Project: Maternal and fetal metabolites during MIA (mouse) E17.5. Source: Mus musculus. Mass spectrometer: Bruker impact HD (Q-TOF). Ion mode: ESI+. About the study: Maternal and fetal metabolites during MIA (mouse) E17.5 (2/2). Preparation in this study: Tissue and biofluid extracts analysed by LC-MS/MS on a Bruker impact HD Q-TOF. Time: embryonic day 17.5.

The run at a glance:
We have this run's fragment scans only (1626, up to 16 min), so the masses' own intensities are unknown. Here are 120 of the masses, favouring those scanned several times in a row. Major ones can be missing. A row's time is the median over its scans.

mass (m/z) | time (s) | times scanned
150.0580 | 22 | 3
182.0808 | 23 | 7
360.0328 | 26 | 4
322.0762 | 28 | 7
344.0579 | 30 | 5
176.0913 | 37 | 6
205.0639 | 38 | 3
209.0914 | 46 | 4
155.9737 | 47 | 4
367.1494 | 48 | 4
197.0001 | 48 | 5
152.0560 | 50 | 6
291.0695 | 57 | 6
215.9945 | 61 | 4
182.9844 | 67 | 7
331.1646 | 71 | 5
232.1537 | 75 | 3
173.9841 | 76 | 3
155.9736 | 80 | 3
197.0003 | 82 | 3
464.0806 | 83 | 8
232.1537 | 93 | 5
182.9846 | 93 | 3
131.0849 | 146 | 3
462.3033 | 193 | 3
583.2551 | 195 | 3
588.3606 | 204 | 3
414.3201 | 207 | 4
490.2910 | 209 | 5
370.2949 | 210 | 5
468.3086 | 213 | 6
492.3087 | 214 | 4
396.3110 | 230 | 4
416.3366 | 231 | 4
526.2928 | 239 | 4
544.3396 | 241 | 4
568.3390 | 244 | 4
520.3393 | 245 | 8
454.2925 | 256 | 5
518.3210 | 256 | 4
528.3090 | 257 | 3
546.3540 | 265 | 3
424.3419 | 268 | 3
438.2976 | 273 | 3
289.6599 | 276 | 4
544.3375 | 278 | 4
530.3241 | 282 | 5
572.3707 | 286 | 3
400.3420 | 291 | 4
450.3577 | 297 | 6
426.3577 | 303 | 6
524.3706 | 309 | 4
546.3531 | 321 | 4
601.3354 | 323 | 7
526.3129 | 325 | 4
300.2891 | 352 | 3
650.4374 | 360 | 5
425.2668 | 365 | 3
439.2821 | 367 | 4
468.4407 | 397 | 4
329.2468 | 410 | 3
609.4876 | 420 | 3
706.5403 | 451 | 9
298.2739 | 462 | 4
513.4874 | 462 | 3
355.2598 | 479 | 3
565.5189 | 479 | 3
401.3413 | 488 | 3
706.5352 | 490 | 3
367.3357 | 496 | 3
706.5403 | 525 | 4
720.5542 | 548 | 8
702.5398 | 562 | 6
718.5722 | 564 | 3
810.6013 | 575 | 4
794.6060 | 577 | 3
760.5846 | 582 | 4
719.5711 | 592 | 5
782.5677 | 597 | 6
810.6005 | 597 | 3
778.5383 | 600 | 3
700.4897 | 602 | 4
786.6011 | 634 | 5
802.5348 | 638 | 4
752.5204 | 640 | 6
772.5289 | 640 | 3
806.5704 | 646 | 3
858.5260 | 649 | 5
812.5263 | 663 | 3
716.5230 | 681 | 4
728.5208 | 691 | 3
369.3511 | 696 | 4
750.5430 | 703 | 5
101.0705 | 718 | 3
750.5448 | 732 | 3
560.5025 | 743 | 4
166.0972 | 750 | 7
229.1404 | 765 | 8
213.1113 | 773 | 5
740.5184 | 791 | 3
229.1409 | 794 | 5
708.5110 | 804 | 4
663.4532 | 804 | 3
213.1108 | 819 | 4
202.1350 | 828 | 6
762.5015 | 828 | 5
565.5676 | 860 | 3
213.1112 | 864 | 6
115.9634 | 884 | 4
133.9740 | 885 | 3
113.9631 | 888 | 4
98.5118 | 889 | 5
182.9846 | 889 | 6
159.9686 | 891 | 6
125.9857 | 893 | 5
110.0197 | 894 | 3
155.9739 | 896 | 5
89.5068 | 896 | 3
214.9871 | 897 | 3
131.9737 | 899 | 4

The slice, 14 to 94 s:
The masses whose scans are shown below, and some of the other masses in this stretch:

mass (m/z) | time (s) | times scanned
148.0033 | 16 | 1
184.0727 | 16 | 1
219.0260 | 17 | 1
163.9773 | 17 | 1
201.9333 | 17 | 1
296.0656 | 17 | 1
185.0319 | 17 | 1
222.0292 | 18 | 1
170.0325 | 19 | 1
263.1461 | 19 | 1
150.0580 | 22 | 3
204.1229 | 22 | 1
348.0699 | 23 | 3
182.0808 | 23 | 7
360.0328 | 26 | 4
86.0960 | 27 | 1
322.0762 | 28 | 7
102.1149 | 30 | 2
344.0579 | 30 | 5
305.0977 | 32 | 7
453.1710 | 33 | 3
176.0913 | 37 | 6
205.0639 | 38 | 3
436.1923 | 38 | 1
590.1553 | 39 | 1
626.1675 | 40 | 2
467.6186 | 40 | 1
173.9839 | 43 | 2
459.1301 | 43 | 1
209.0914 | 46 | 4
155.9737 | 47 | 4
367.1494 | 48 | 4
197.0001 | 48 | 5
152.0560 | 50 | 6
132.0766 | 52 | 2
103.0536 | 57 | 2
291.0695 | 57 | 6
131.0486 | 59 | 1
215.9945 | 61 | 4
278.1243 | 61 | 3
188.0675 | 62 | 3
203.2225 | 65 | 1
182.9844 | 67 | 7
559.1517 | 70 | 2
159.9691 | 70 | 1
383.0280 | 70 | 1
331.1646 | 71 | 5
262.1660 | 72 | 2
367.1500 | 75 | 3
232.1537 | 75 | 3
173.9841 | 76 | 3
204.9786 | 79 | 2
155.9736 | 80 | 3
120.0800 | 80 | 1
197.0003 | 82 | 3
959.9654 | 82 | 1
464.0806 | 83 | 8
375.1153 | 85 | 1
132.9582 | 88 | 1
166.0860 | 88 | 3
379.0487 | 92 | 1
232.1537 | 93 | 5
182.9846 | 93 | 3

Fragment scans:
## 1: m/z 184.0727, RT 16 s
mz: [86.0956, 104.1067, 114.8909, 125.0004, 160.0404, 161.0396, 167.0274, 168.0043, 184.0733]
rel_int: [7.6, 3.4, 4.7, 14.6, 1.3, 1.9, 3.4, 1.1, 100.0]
The ion is C5H15NO4P+. (p = 1.00).
Annotated peaks:
- 86.0956 = C5H12N+ (H3PO4 lost)
- 104.1067 = C5H14NO+ (HPO3 lost)
- 125.0004 = C2H6O4P+ (C3H9N lost)
- 184.0733 = precursor

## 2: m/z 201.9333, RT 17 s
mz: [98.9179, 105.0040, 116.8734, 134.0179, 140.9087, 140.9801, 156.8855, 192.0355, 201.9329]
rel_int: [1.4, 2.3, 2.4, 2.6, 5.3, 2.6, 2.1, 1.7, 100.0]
Likely inorganic or metal-containing ion. (p = 0.65)

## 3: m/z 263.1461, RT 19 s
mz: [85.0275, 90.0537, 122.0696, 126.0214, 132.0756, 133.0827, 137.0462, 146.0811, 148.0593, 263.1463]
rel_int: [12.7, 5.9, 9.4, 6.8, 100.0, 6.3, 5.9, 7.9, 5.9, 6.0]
Likely Creatine, CN(CC(=O)O)C(=N)N (C4H9N3O2, [2M+H]+). (p = 0.81). Class: Carboxylic acids and derivatives. This ion alone may not settle the call.
Annotated peaks:
- 85.0275 = C4H5O2+
- 132.0756 = C4H10N3O2+
- 137.0462 = C5H5N4O+
- 148.0593 = C5H10NO4+
- 263.1463 = precursor

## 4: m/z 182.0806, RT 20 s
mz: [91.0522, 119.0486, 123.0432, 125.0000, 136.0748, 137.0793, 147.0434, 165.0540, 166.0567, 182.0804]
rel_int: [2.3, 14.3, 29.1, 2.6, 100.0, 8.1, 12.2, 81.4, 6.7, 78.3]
[M+H]+ of Tyrosine (C9H11NO3); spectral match. NC(Cc1ccc(O)cc1)C(=O)O.
Annotated peaks:
- 119.0486 = C8H7O+ (CH5NO2 lost)
- 123.0432 = C7H7O2+ (C2H5NO lost)
- 136.0748 = C8H10NO+ (CH2O2 lost)
- 147.0434 = C9H7O2+ (H2O + NH3 lost)
- 165.0540 = C9H9O3+ (NH3 lost)
- 182.0804 = precursor

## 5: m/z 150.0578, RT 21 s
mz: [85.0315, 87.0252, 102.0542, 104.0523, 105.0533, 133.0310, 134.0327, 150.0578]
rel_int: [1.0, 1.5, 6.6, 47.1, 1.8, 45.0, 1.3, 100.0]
Best structure, with high confidence: Methionine, CSCCC(N)C(=O)O (C5H11NO2S, [M+H]+). (p = 0.91). Class: Carboxylic acids and derivatives.
Possible structures for C5H11NO2S [M+H]+ (probability):
- Methionine, CSCCC(N)C(=O)O: 91%
- none of these: 9%
Annotated peaks:
- 102.0542 = C4H8NO2+ (CH4S lost)
- 104.0523 = C4H10NS+ (CH2O2 lost)
- 133.0310 = C5H9O2S+ (NH3 lost)
- 150.0578 = precursor

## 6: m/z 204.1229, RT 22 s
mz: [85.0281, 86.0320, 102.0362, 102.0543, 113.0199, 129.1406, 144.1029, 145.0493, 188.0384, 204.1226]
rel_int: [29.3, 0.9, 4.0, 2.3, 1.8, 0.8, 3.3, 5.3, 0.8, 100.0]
The ion is C9H18NO4+. (p = 1.00).
Annotated peaks:
- 85.0281 = C4H5O2+
- 102.0543 = C4H8NO2+
- 145.0493 = C6H9O4+ (C3H9N lost)
- 204.1226 = precursor

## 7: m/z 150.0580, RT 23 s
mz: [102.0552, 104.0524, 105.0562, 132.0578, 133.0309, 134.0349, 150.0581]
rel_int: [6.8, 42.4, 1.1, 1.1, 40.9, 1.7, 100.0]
The ion is C5H12NO2S+. (p = 1.00). Class: Carboxylic acids and derivatives.
Annotated peaks:
- 102.0552 = C4H8NO2+ (CH4S lost)
- 104.0524 = C4H10NS+ (CH2O2 lost)
- 133.0309 = C5H9O2S+ (NH3 lost)
- 150.0581 = precursor

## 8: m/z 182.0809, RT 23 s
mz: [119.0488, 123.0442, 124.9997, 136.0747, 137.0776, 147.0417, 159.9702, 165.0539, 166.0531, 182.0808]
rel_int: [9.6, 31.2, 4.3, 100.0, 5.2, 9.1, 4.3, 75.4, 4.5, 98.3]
Tyrosine, C9H11NO3, [M+H]+, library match (level 2). SMILES NC(Cc1ccc(O)cc1)C(=O)O Isomers are not excluded.
Annotated peaks:
- 119.0488 = C8H7O+ (CH5NO2 lost)
- 123.0442 = C7H7O2+ (C2H5NO lost)
- 136.0747 = C8H10NO+ (CH2O2 lost)
- 165.0539 = C9H9O3+ (NH3 lost)
- 182.0808 = precursor

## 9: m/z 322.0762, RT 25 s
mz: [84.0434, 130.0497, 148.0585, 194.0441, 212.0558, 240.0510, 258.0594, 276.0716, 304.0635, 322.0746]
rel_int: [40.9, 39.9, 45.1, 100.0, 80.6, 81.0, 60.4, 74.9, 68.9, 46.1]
Likely formula C11H15NO10 ([M+H]+, ion C11H16NO10+). (p = 0.95).
Possible structures for C11H15NO10 [M+H]+ (probability):
- O=C(O)CCC(NC(=O)CC(O)(CC(=O)O)C(=O)O)C(=O)O: 18%
- O=C(O)CCC(NC(=O)C(O)(CC(=O)O)CC(=O)O)C(=O)O: 6%
- none of these: 76%
Annotated peaks:
- 84.0434 = C4H6NO+
- 130.0497 = C5H8NO3+
- 194.0441 = C9H8NO4+
- 212.0558 = C9H10NO5+
- 240.0510 = C10H10NO6+
- 258.0594 = C10H12NO7+ (CH2O2 + H2O lost)
- 276.0716 = C10H14NO8+ (CH2O2 lost)
- 322.0746 = precursor

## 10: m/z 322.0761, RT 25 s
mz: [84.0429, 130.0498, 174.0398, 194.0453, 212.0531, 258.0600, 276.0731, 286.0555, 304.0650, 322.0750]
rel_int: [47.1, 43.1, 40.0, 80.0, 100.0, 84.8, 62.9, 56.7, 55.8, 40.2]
Likely formula C11H15NO10 ([M+H]+, ion C11H16NO10+). (p = 0.95).
Possible structures for C11H15NO10 [M+H]+ (probability):
- O=C(O)CCC(NC(=O)CC(O)(CC(=O)O)C(=O)O)C(=O)O: 37%
- O=C(O)CCC(NC(=O)C(O)(CC(=O)O)CC(=O)O)C(=O)O: 11%
- NC(CCC(=O)O)C(=O)OC(CC(=O)O)(CC(=O)O)C(=O)O: 6%
- none of these: 46%
Annotated peaks:
- 130.0498 = C5H8NO3+
- 174.0398 = C6H8NO5+
- 194.0453 = C9H8NO4+
- 258.0600 = C10H12NO7+ (CH2O2 + H2O lost)
- 286.0555 = C11H12NO8+ (2 H2O lost)
- 304.0650 = C11H14NO9+ (H2O lost)
- 322.0750 = precursor

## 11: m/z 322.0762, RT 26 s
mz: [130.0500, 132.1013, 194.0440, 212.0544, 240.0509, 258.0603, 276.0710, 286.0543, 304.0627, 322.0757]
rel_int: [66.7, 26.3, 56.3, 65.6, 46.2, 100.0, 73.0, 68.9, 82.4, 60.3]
Likely formula C11H15NO10 ([M+H]+, ion C11H16NO10+). (p = 0.97). Class: Carboxylic acids and derivatives.
Possible structures for C11H15NO10 [M+H]+ (probability):
- O=C(O)CCC(NC(=O)CC(O)(CC(=O)O)C(=O)O)C(=O)O: 19%
- O=C(O)CCC(NC(=O)C(O)(CC(=O)O)CC(=O)O)C(=O)O: 6%
- none of these: 75%
Annotated peaks:
- 130.0500 = C5H8NO3+
- 194.0440 = C9H8NO4+
- 212.0544 = C9H10NO5+
- 240.0509 = C10H10NO6+
- 258.0603 = C10H12NO7+ (CH2O2 + H2O lost)
- 276.0710 = C10H14NO8+ (CH2O2 lost)
- 286.0543 = C11H12NO8+ (2 H2O lost)
- 322.0757 = precursor

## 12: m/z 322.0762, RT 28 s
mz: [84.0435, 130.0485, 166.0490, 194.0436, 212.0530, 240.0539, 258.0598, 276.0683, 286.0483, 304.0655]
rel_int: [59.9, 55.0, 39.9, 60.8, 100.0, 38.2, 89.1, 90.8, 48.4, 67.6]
Likely formula C11H15NO10 ([M+H]+, ion C11H16NO10+). (p = 0.95). Class: Carboxylic acids and derivatives.
Possible structures for C11H15NO10 [M+H]+ (probability):
- O=C(O)CCC(NC(=O)CC(O)(CC(=O)O)C(=O)O)C(=O)O: 37%
- O=C(O)CCC(NC(=O)C(O)(CC(=O)O)CC(=O)O)C(=O)O: 11%
- NC(CCC(=O)O)C(=O)OC(CC(=O)O)(CC(=O)O)C(=O)O: 6%
- none of these: 46%
Annotated peaks:
- 84.0435 = C4H6NO+
- 166.0490 = C8H8NO3+
- 194.0436 = C9H8NO4+
- 258.0598 = C10H12NO7+ (CH2O2 + H2O lost)
- 304.0655 = C11H14NO9+ (H2O lost)

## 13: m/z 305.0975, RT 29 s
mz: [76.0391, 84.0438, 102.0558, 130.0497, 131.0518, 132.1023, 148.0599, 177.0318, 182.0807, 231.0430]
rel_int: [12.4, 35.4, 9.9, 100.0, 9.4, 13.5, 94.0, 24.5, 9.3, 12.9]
Likely formula C11H16N2O8 ([M+H]+, ion C11H17N2O8+). (p = 0.96). Class: Carboxylic acids and derivatives.
Possible structures for C11H16N2O8 [M+H]+ (probability):
- CC(=O)NC(CC(=O)NC(CCC(=O)O)C(=O)O)C(=O)O: 39%
- spaglumic acid, CC(=O)NC(CC(=O)O)C(=O)NC(CCC(=O)O)C(=O)O: 18%
- none of these: 43%
Annotated peaks:
- 76.0391 = C2H6NO2+
- 84.0438 = C4H6NO+
- 130.0497 = C5H8NO3+
- 132.1023 = C6H14NO2+
- 148.0599 = C5H10NO4+
- 182.0807 = C9H12NO3+

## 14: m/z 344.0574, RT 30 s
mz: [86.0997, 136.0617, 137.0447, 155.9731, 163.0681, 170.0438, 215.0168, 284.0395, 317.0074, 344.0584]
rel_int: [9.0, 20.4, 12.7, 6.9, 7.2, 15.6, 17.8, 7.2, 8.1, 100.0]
Comes out with scan 9, and together they fit one molecule, C11H15NO10, as [M+H]+ there and [M+Na]+ here. So this ion is probably C11H15NNaO10+.

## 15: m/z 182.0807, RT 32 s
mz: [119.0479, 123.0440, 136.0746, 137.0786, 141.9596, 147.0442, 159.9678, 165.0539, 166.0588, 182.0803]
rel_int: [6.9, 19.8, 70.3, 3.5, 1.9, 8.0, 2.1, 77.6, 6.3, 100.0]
Putatively Tyrosine (C9H11NO3, [M+H]+): NC(Cc1ccc(O)cc1)C(=O)O.
Annotated peaks:
- 119.0479 = C8H7O+ (CH5NO2 lost)
- 123.0440 = C7H7O2+ (C2H5NO lost)
- 136.0746 = C8H10NO+ (CH2O2 lost)
- 147.0442 = C9H7O2+ (H2O + NH3 lost)
- 165.0539 = C9H9O3+ (NH3 lost)
- 182.0803 = precursor

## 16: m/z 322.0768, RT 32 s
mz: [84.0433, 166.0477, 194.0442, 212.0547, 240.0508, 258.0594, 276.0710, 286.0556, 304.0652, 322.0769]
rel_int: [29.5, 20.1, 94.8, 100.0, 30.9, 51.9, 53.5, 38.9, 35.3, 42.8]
Likely formula C11H15NO10 ([M+H]+, ion C11H16NO10+). (p = 0.96). Class: Carboxylic acids and derivatives.
Possible structures for C11H15NO10 [M+H]+ (probability):
- O=C(O)CCC(NC(=O)CC(O)(CC(=O)O)C(=O)O)C(=O)O: 37%
- O=C(O)CCC(NC(=O)C(O)(CC(=O)O)CC(=O)O)C(=O)O: 11%
- NC(CCC(=O)O)C(=O)OC(CC(=O)O)(CC(=O)O)C(=O)O: 6%
- none of these: 46%
Annotated peaks:
- 84.0433 = C4H6NO+
- 194.0442 = C9H8NO4+
- 212.0547 = C9H10NO5+
- 240.0508 = C10H10NO6+
- 258.0594 = C10H12NO7+ (CH2O2 + H2O lost)
- 276.0710 = C10H14NO8+ (CH2O2 lost)
- 286.0556 = C11H12NO8+ (2 H2O lost)
- 304.0652 = C11H14NO9+ (H2O lost)
- 322.0769 = precursor

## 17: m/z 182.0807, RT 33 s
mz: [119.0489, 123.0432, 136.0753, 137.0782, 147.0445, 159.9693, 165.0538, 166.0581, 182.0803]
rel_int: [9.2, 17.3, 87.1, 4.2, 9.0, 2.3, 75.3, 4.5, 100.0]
Neutral formula C9H11NO3 ([M+H]+); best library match Tyrosine, SMILES NC(Cc1ccc(O)cc1)C(=O)O. Compound class: Organic acids and derivatives / Carboxylic acids and derivatives.
Annotated peaks:
- 119.0489 = C8H7O+ (CH5NO2 lost)
- 123.0432 = C7H7O2+ (C2H5NO lost)
- 136.0753 = C8H10NO+ (CH2O2 lost)
- 147.0445 = C9H7O2+ (H2O + NH3 lost)
- 165.0538 = C9H9O3+ (NH3 lost)
- 182.0803 = precursor

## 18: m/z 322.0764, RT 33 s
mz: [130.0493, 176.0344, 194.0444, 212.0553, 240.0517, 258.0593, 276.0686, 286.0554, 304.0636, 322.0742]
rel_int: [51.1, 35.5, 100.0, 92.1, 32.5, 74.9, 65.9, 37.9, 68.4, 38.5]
Likely formula C11H15NO10 ([M+H]+, ion C11H16NO10+). (p = 0.96). Class: Carboxylic acids and derivatives.
Possible structures for C11H15NO10 [M+H]+ (probability):
- O=C(O)CCC(NC(=O)CC(O)(CC(=O)O)C(=O)O)C(=O)O: 37%
- O=C(O)CCC(NC(=O)C(O)(CC(=O)O)CC(=O)O)C(=O)O: 11%
- NC(CCC(=O)O)C(=O)OC(CC(=O)O)(CC(=O)O)C(=O)O: 6%
- none of these: 46%
Annotated peaks:
- 130.0493 = C5H8NO3+
- 176.0344 = C9H6NO3+
- 194.0444 = C9H8NO4+
- 212.0553 = C9H10NO5+
- 258.0593 = C10H12NO7+ (CH2O2 + H2O lost)
- 286.0554 = C11H12NO8+ (2 H2O lost)
- 322.0742 = precursor

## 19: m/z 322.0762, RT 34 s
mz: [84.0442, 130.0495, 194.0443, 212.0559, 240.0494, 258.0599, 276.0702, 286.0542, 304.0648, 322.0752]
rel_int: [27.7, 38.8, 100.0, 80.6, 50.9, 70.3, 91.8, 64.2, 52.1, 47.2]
The ion is C11H16NO10+. (p = 1.00).
Annotated peaks:
- 84.0442 = C4H6NO+
- 130.0495 = C5H8NO3+
- 194.0443 = C9H8NO4+
- 212.0559 = C9H10NO5+
- 240.0494 = C10H10NO6+
- 258.0599 = C10H12NO7+ (CH2O2 + H2O lost)
- 276.0702 = C10H14NO8+ (CH2O2 lost)
- 286.0542 = C11H12NO8+ (2 H2O lost)
- 304.0648 = C11H14NO9+ (H2O lost)
- 322.0752 = precursor

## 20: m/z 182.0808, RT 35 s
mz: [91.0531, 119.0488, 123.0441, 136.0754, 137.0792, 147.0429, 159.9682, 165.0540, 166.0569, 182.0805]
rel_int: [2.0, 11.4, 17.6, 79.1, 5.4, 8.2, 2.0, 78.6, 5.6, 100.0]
C9H11NO3, seen as [M+H]+. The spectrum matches Tyrosine, NC(Cc1ccc(O)cc1)C(=O)O (MSI level 2). Stereochemistry is not determined. Belongs to Organic acids and derivatives > Carboxylic acids and derivatives.
Annotated peaks:
- 119.0488 = C8H7O+ (CH5NO2 lost)
- 123.0441 = C7H7O2+ (C2H5NO lost)
- 136.0754 = C8H10NO+ (CH2O2 lost)
- 147.0429 = C9H7O2+ (H2O + NH3 lost)
- 165.0540 = C9H9O3+ (NH3 lost)
- 182.0805 = precursor

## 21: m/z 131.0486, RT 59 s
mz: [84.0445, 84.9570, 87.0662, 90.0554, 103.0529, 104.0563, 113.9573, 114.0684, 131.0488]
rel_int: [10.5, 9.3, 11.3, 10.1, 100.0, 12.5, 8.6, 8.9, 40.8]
Ion formula probably C9H7O+. This ion alone may not settle the call.

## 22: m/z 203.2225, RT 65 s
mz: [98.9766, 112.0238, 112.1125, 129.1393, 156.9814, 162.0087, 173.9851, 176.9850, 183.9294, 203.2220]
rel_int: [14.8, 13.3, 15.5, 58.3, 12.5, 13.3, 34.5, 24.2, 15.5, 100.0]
By mass alone: 129.1393 C7H17N2+. Formula: undetermined. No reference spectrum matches.

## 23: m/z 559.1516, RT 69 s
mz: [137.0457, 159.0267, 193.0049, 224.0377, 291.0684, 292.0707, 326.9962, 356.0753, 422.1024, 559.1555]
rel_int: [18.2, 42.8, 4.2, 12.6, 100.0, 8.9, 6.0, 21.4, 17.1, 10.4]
The ion is C20H24N8NaO10+. (p = 0.96).
Annotated peaks:
- 137.0457 = C5H5N4O+
- 559.1555 = precursor

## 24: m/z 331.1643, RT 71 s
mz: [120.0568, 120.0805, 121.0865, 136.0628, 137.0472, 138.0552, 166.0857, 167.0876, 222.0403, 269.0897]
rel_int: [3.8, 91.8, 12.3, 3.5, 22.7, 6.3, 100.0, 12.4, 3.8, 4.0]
The ion is C18H23N2O4+. (p = 1.00). Class: Carboxylic acids and derivatives.
Annotated peaks:
- 120.0805 = C8H10N+
- 137.0472 = C7H7NO2+•
- 138.0552 = C7H8NO2+
- 166.0857 = C9H12NO2+

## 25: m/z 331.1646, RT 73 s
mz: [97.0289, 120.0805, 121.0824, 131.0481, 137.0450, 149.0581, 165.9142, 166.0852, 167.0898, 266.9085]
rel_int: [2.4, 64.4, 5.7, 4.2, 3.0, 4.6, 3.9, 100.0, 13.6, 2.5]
[2M+H]+, C9H11NO2, NC(Cc1ccccc1)C(=O)O, Phenylalanine [level 2] No standard was run, so an isomer is possible. Belongs to Organic acids and derivatives / Carboxylic acids and derivatives.
Annotated peaks:
- 120.0805 = C8H10N+ phenylalanine immonium
- 131.0481 = C9H7O+
- 166.0852 = C9H12NO2+

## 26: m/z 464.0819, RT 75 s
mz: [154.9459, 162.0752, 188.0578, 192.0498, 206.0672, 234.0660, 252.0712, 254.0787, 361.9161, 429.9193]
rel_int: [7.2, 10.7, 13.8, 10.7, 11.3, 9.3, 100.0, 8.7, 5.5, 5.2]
[M+H]+ of C14H18N5O11P. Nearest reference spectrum 2-[[9-[(2S,3S,4R,5R)-3,4-dihydroxy-5-(phosphonooxymethyl)oxolan-2-yl]purin-6-yl]amino]butanedioic acid, O=C(O)CC(Nc1ncnc2c1ncn2C1OC(COP(=O)(O)O)C(O)C1O)C(=O)O; the fit is partial, so an isomer is as likely. Compound class: Purine nucleotides.
Annotated peaks:
- 162.0752 = C6H12NO4+
- 192.0498 = C6H10NO6+
- 206.0672 = C8H8N5O2+

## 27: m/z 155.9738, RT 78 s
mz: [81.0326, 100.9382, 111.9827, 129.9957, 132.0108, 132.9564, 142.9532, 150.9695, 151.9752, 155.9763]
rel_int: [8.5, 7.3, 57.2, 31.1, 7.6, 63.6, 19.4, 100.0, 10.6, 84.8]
Likely inorganic or metal-containing ion. (p = 0.80)

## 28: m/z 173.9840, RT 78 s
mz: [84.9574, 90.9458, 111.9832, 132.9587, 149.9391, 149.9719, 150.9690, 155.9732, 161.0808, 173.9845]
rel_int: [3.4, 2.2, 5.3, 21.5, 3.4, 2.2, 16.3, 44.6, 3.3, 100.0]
Likely inorganic or metal-containing ion. (p = 0.80)

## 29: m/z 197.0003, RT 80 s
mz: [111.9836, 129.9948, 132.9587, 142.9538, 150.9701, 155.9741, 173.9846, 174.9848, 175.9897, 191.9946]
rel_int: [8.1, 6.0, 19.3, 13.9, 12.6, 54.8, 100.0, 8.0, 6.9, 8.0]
Likely inorganic or metal-containing ion. (p = 0.80)

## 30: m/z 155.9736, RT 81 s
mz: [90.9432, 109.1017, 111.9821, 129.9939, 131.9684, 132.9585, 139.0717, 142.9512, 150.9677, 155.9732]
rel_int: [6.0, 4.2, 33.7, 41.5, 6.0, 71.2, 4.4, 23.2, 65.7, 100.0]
Likely inorganic or metal-containing ion. (p = 0.80)

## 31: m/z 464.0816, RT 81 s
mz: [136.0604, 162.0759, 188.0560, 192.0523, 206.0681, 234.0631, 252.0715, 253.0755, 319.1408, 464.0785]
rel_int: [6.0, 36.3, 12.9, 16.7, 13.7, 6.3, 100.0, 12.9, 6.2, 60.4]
Level 3: C14H18N5O11P | [M+H]+ | 2-[[9-[(2S,3S,4R,5R)-3,4-dihydroxy-5-(phosphonooxymethyl)oxolan-2-yl]purin-6-yl]amino]butanedioic acid or isomer | c1(NC(CC(=O)O)C(=O)O)ncnc2c1ncn2C1OC(COP(=O)(O)O)C(O)C1O.
Annotated peaks:
- 136.0604 = C4H10NO4+
- 162.0759 = C6H12NO4+
- 206.0681 = C6H13N3O3P+
- 234.0631 = C7H13N3O4P+
- 464.0785 = precursor

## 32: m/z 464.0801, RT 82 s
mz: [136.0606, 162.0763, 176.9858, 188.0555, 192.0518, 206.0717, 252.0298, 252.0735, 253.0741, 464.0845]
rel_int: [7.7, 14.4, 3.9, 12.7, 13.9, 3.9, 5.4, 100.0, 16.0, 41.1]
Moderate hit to 2-[[9-[(2S,3S,4R,5R)-3,4-dihydroxy-5-(phosphonooxymethyl)oxolan-2-yl]purin-6-yl]amino]butanedioic acid, c12ncnc(NC(CC(=O)O)C(=O)O)c1ncn2C1OC(COP(=O)(O)O)C(O)C1O; C14H18N5O11P as [M+H]+. The formula is firmer than the structure. Belongs to Purine nucleotides.

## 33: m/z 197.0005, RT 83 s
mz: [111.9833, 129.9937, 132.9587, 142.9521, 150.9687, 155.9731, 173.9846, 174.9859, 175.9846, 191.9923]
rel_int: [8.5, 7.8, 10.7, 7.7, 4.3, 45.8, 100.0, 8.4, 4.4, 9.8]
Likely inorganic or metal-containing ion. (p = 0.80)

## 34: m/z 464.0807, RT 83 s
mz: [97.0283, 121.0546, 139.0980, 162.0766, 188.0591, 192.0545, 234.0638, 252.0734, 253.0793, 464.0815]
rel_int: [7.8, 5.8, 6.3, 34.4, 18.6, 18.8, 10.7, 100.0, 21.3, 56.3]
Level 3: C14H18N5O11P | [M+H]+ | 2-[[9-[(2S,3S,4R,5R)-3,4-dihydroxy-5-(phosphonooxymethyl)oxolan-2-yl]purin-6-yl]amino]butanedioic acid or isomer | O=C(O)CC(Nc1ncnc2c1ncn2C1OC(COP(=O)(O)O)C(O)C1O)C(=O)O. (Purine nucleotides).
Annotated peaks:
- 97.0283 = C5H5O2+
- 234.0638 = C7H13N3O4P+
- 464.0815 = precursor

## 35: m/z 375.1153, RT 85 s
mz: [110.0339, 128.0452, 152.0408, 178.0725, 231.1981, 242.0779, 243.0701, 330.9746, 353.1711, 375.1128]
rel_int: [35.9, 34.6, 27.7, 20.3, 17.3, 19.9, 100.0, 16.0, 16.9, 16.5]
Likely Nc1c(C(=O)NC(CC(=O)O)C(=O)O)ncn1C1OC(CO)C(O)C1O (C13H18N4O9, [M+H]+). (p = 0.70).
Possible structures for C13H18N4O9 [M+H]+ (probability):
- Nc1c(C(=O)NC(CC(=O)O)C(=O)O)ncn1C1OC(CO)C(O)C1O: 70%
- none of these: 30%
Annotated peaks:
- 110.0339 = C4H4N3O+
- 128.0452 = C4H6N3O2+
- 178.0725 = C9H10N2O2+•
- 243.0701 = C7H15O9+
- 375.1128 = precursor

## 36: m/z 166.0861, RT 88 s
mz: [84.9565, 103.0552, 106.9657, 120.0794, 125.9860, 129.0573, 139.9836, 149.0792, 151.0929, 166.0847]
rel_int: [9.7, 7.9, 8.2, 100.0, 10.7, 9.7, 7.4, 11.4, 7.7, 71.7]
The ion is C9H12NO2+. A better scan would help confirm this.

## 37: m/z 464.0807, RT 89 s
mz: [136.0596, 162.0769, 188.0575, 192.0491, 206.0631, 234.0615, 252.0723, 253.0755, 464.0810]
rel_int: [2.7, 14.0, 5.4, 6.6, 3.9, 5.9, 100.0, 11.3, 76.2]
Neutral formula C14H18N5O11P ([M+H]+); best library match 2-[[9-[(2S,3S,4R,5R)-3,4-dihydroxy-5-(phosphonooxymethyl)oxolan-2-yl]purin-6-yl]amino]butanedioic acid, SMILES O=C(O)CC(Nc1ncnc2c1ncn2C1OC(COP(=O)(O)O)C(O)C1O)C(=O)O. Compound class: Nucleosides, nucleotides, and analogues > Purine nucleotides.
Annotated peaks:
- 136.0596 = C4H10NO4+
- 162.0769 = C7H8N5+
- 192.0491 = C6H10NO6+
- 464.0810 = precursor

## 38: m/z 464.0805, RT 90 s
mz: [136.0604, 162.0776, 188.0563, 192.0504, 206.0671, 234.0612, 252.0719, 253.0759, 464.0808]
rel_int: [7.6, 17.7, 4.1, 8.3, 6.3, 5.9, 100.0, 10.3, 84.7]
C14H18N5O11P, seen as [M+H]+. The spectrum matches 2-[[9-[(2S,3S,4R,5R)-3,4-dihydroxy-5-(phosphonooxymethyl)oxolan-2-yl]purin-6-yl]amino]butanedioic acid, O=C(O)CC(Nc1ncnc2c1ncn2C1OC(COP(=O)(O)O)C(O)C1O)C(=O)O (MSI level 2).
Annotated peaks:
- 136.0604 = C4H10NO4+
- 162.0776 = C7H8N5+
- 188.0563 = C8H6N5O+
- 206.0671 = C8H8N5O2+
- 464.0808 = precursor

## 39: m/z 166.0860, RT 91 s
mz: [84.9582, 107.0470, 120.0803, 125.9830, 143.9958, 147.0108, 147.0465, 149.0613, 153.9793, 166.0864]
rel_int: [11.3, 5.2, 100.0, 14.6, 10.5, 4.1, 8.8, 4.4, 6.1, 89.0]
Likely Phenylalanine, NC(Cc1ccccc1)C(=O)O (C9H11NO2, [M+H]+). A better scan would help confirm this. (p = 0.82).
Possible structures for C9H11NO2 [M+H]+ (probability):
- Phenylalanine, NC(Cc1ccccc1)C(=O)O: 82%
- none of these: 18%
Annotated peaks:
- 120.0803 = C8H10N+ phenylalanine immonium
- 166.0864 = precursor

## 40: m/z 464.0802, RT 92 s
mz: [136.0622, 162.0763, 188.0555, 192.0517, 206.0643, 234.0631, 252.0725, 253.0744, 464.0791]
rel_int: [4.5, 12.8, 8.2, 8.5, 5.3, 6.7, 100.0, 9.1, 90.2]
2-[[9-[(2S,3S,4R,5R)-3,4-dihydroxy-5-(phosphonooxymethyl)oxolan-2-yl]purin-6-yl]amino]butanedioic acid, C14H18N5O11P, [M+H]+, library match (level 2). SMILES O=C(O)CC(Nc1ncnc2c1ncn2C1OC(COP(=O)(O)O)C(O)C1O)C(=O)O A positional isomer or stereoisomer could give the same spectrum.
Annotated peaks:
- 192.0517 = C7H6N5O2+
- 234.0631 = C7H13N3O4P+
- 464.0791 = precursor

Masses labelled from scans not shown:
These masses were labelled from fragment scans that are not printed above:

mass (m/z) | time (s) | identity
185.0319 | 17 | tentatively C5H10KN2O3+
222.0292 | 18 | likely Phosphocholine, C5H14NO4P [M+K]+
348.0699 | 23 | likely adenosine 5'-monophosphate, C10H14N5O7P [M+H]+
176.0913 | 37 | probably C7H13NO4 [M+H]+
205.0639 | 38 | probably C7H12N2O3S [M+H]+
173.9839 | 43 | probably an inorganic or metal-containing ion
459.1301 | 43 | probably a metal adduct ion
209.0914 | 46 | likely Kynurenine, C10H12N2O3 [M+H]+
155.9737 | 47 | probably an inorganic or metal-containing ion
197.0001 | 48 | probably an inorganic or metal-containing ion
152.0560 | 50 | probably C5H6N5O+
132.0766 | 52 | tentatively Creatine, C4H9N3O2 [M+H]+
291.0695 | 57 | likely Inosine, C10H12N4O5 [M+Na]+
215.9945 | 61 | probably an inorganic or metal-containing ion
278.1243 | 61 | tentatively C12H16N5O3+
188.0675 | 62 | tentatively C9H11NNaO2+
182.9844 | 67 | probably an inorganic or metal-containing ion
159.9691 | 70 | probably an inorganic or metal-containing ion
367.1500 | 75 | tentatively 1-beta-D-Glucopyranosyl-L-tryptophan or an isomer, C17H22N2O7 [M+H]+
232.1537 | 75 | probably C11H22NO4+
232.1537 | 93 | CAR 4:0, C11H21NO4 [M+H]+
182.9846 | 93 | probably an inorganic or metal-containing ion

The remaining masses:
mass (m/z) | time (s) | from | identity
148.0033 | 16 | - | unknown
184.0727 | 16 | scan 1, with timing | probably [M+H]+ of the molecule that gives 222.0292 (likely Phosphocholine)
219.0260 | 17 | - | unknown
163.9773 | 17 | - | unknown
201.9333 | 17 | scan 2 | probably an inorganic or metal-containing ion
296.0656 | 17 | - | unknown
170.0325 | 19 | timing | probably [M+K]+ of the molecule that gives 263.1461 (likely Creatine)
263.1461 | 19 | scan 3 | likely Creatine, C4H9N3O2 [2M+H]+
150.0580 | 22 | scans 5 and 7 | Methionine, C5H11NO2S [M+H]+
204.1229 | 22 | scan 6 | C9H18NO4+
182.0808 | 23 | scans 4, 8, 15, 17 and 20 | putatively Tyrosine, C9H11NO3 [M+H]+
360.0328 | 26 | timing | probably [M+K]+ of the molecule that gives 322.0762 (C11H15NO10)
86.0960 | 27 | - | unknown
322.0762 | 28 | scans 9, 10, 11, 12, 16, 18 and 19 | probably C11H15NO10 [M+H]+
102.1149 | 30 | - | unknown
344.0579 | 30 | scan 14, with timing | probably [M+Na]+ of the molecule that gives 322.0762 (C11H15NO10)
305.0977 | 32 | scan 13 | probably C11H16N2O8 [M+H]+
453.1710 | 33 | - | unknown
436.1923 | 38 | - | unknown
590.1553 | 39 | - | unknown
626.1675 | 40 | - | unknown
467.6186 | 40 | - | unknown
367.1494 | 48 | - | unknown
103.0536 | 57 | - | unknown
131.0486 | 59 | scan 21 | tentatively C9H7O+
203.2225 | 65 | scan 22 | unknown
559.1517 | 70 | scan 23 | C20H24N8NaO10+
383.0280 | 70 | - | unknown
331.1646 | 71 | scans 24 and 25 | putatively Phenylalanine, C9H11NO2 [2M+H]+
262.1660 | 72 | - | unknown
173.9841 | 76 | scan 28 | probably an inorganic or metal-containing ion
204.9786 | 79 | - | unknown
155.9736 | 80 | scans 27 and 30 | probably an inorganic or metal-containing ion
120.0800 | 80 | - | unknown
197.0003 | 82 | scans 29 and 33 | probably an inorganic or metal-containing ion
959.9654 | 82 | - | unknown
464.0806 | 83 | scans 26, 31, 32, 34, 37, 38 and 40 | putatively 2-[[9-[(2S,3S,4R,5R)-3,4-dihydroxy-5-(phosphonooxymethyl)oxolan-2-yl]purin-6-yl]amino]butanedioic acid, C14H18N5O11P [M+H]+
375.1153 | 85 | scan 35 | likely Nc1c(C(=O)NC(CC(=O)O)C(=O)O)ncn1C1OC(CO)C(O)C1O, C13H18N4O9 [M+H]+
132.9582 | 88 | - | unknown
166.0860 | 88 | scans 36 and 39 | likely Phenylalanine, C9H11NO2 [M+H]+
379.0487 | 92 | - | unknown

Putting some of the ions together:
- At 18 s, 2 masses probably come from one molecule, likely Phosphocholine (C5H14NO4P): 222.0292 [M+K]+ and 184.0727 [M+H]+.
- At 19 s, 2 masses probably come from one molecule, likely Creatine (C4H9N3O2): 263.1461 [2M+H]+ and 170.0325 [M+K]+.
- At 28 s, 3 masses probably come from one molecule, C11H15NO10: 322.0762 [M+H]+, 344.0579 [M+Na]+ and 360.0328 [M+K]+.